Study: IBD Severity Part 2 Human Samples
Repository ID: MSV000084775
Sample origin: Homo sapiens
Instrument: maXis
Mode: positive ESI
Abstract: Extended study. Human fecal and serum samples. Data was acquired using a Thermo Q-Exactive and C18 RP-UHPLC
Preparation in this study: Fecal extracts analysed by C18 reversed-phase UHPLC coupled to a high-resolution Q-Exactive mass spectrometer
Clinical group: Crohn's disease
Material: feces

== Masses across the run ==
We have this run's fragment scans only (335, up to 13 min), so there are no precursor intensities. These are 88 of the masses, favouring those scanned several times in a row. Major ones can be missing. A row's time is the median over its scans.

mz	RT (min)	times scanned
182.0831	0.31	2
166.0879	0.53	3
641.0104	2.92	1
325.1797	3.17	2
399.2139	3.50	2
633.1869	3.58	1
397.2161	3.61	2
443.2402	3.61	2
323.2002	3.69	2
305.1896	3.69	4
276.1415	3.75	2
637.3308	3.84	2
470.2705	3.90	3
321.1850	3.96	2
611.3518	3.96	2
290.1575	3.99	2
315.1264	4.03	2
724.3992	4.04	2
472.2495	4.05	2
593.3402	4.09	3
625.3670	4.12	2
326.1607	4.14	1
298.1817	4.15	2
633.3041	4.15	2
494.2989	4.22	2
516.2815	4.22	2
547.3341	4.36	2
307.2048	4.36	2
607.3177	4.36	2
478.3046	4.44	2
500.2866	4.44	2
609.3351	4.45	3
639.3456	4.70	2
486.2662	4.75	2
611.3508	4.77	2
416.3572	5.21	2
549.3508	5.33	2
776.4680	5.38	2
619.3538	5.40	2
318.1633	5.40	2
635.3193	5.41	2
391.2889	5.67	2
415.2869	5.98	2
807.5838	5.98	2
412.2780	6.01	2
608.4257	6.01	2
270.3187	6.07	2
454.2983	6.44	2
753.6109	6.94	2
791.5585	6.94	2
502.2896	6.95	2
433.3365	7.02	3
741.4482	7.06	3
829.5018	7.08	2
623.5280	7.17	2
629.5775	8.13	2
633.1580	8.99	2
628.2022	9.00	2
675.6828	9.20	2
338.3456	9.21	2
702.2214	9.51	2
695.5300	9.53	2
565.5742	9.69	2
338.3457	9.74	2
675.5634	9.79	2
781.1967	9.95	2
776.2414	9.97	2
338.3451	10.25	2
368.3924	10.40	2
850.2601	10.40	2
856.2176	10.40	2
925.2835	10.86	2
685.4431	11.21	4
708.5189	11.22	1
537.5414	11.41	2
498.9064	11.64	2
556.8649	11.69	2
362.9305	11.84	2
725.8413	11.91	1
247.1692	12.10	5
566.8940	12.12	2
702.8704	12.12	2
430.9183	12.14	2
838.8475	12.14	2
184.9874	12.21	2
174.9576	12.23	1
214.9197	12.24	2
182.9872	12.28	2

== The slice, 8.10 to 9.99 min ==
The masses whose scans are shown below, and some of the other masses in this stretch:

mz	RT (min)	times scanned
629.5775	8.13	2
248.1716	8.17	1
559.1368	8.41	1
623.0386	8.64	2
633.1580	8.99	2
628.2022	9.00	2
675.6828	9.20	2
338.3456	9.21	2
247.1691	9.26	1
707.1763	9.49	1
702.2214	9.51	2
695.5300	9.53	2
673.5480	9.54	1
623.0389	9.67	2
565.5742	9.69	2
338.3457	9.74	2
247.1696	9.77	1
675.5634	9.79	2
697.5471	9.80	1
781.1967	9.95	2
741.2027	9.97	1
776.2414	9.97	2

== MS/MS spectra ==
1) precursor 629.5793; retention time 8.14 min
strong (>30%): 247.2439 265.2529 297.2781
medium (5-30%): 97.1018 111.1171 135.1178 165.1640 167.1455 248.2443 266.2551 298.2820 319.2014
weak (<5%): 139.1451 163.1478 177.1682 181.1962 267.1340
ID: The ion is C38H77O6+. This scan alone may not settle the call. Confidence 0.95.
Peaks:
- 97.1018: C7H13+
- 111.1171: C8H15+
- 135.1178: C10H15+
- 163.1478: C12H19+
- 165.1640: C12H21+
- 181.1962: C13H25+
- 265.2529: C18H33O+
- 297.2781: C19H37O2+
Structure candidates for C19H38O3 [2M+H]+, most likely first:
- Methyl 12-hydroxyoctadecanoate, CCCCCCC(O)CCCCCCCCCCC(=O)OC (16%)
- methyl 11-hydroxyoctadecanoate, CCCCCCCC(O)CCCCCCCCCC(=O)OC (11%)
- methyl 10-hydroxyoctadecanoate, CCCCCCCCC(O)CCCCCCCCC(=O)OC (9%)
- methyl (9R)-9-hydroxyoctadecanoate, CCCCCCCCCC(O)CCCCCCCC(=O)OC (5%)
- methyl 14-hydroxyoctadecanoate, CCCCC(O)CCCCCCCCCCCCC(=O)OC (4%)
- something else (55%)

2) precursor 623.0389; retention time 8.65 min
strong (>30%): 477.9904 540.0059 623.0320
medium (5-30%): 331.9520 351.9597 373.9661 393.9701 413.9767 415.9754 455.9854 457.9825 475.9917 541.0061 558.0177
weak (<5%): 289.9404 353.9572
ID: Reads as inorganic or metal-containing ion. This scan alone may not settle the call. Confidence 0.75.

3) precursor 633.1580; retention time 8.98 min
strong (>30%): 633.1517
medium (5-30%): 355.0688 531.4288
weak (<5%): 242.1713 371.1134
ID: Reads as siloxane background ion. This scan alone may not settle the call. Confidence 0.92.

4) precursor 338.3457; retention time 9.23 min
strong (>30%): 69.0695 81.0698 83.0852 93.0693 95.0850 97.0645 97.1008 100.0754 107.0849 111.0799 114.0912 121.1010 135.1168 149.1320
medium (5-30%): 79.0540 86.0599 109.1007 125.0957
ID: Probably FA 22:1 amide, C22H43NO, as [M+H]+. Confidence 0.83.
Peaks:
- 69.0695: C5H9+
- 79.0540: C6H7+
- 81.0698: C6H9+
- 83.0852: C6H11+
- 86.0599: C4H8NO+
- 93.0693: C7H9+
- 95.0850: C7H11+
- 97.0645: C6H9O+
- 97.1008: C7H13+
- 100.0754: C5H10NO+
- 107.0849: C8H11+
- 109.1007: C8H13+
- 111.0799: C7H11O+
- 114.0912: C6H12NO+
- 121.1010: C9H13+
- 125.0957: C8H13O+
- 135.1168: C10H15+
- 149.1320: C11H17+

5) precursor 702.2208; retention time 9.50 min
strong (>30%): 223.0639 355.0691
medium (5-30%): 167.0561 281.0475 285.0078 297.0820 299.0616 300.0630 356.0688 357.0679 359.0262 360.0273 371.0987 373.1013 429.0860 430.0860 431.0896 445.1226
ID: Reads as siloxane background ion. Confidence 0.95.

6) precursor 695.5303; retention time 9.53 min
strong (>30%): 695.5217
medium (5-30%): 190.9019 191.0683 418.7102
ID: Best ion formula, uncertain: C42H72NaO6+. This scan alone may not settle the call.

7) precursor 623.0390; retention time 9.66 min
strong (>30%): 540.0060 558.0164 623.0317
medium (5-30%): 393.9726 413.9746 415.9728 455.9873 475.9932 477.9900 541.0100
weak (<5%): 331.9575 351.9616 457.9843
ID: Reads as inorganic or metal-containing ion. This scan alone may not settle the call. Confidence 0.78.

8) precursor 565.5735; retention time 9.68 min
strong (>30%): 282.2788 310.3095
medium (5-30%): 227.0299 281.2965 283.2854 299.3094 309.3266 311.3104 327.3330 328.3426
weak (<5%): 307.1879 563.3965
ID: [M+H]+ of C36H72N2O2; probably N-[2-(hexadecanoylamino)ethyl]octadecanamide, CCCCCCCCCCCCCCCCCC(=O)NCCNC(=O)CCCCCCCCCCCCCCC or a near isomer. Confidence 0.73. Likely class: Fatty Acyls.
Peaks:
- 281.2965: C18H37N2+
- 282.2788: C18H36NO+
- 309.3266: C20H41N2+
- 310.3095: C20H40NO+
- 327.3330: C20H43N2O+

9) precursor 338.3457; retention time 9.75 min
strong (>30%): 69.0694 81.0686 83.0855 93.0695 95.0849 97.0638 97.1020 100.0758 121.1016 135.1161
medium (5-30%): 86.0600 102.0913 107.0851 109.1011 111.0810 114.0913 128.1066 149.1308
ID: Likely formula C22H43NO ([M+H]+, ion C22H44NO+). This scan alone may not settle the call. Confidence 0.85.
Peaks:
- 69.0694: C5H9+
- 81.0686: C6H9+
- 83.0855: C6H11+
- 86.0600: C4H8NO+
- 93.0695: C7H9+
- 95.0849: C7H11+
- 97.0638: C6H9O+
- 97.1020: C7H13+
- 100.0758: C5H10NO+
- 102.0913: C5H12NO+
- 107.0851: C8H11+
- 109.1011: C8H13+
- 111.0810: C7H11O+
- 114.0913: C6H12NO+
- 121.1016: C9H13+
- 128.1066: C7H14NO+
- 135.1161: C10H15+
- 149.1308: C11H17+

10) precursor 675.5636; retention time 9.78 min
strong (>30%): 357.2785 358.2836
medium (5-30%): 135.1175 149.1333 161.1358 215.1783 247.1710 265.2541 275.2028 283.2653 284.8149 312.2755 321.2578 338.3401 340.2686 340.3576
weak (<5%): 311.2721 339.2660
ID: Likely formula C42H74O6 ([M+H]+, ion C42H75O6+). Confidence 0.83. Likely class: Steroids and steroid derivatives. This scan alone may not settle the call.
Peaks:
- 135.1175: C10H15+
- 149.1333: C11H17+
- 215.1783: C16H23+
- 265.2541: C18H33O+
- 311.2721: C23H35+
- 321.2578: C24H33+
- 339.2660: C24H35O+
- 357.2785: C24H37O2+
Structure candidates for C42H74O6 [M+H]+, most likely first:
- CCCCCCC(O)CCCCCCCCCCC(=O)OC1CCC2(C)C(CCC3C2CC(O)C2(C)C(C(C)CCC(=O)O)CCC32)C1 (in silico) (7%)
- CCCCCCC(O)CCCCCCCCCCC(=O)OC1CCC2(C)C(C1)CC(O)C1C2CCC2(C)C(C(C)CCC(=O)O)CCC12 (in silico) (5%)
- something else (88%)

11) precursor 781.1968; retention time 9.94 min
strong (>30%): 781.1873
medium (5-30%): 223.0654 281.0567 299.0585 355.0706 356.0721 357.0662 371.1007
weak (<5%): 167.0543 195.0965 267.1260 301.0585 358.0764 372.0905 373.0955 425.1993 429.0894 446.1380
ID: Reads as siloxane background ion. This scan alone may not settle the call. Confidence 0.91.

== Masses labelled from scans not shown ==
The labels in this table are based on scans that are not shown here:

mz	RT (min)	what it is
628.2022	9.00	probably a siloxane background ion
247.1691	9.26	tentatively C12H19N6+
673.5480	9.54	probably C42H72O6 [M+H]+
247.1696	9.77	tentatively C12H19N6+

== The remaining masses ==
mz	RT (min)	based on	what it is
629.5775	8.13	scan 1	probably C38H77O6+
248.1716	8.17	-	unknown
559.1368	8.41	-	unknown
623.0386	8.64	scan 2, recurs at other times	probably an inorganic or metal-containing ion (perhaps background, or a peak's tail)
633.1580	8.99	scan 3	probably a siloxane background ion
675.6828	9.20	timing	probably [2M+H]+ of the molecule that gives 338.3456 (likely FA 22:1 amide), usually a lab contaminant
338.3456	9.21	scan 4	likely FA 22:1 amide, C22H43NO [M+H]+, usually a lab contaminant
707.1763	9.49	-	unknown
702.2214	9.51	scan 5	probably a siloxane background ion
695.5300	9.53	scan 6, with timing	probably [M+Na]+ of the molecule that gives 673.5480 (C42H72O6)
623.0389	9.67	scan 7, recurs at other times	probably an inorganic or metal-containing ion (perhaps background, or a peak's tail)
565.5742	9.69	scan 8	likely N-[2-(hexadecanoylamino)ethyl]octadecanamide or an isomer, C36H72N2O2 [M+H]+, usually a lab contaminant
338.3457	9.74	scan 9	probably C22H43NO [M+H]+
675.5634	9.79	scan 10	probably C42H74O6 [M+H]+
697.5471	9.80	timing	probably [M+Na]+ of the molecule that gives 675.5634 (C42H74O6)
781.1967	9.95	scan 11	probably a siloxane background ion
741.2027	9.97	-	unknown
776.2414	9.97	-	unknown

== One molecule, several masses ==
- At 9.21 min, 2 masses probably come from one molecule, likely FA 22:1 amide (C22H43NO), usually a lab contaminant: 338.3456 [M+H]+ and 675.6828 [2M+H]+.
- At 9.54 min, 2 masses probably come from one molecule, C42H72O6: 673.5480 [M+H]+ and 695.5300 [M+Na]+.
- At 9.79 min, 2 masses probably come from one molecule, C42H74O6: 675.5634 [M+H]+ and 697.5471 [M+Na]+.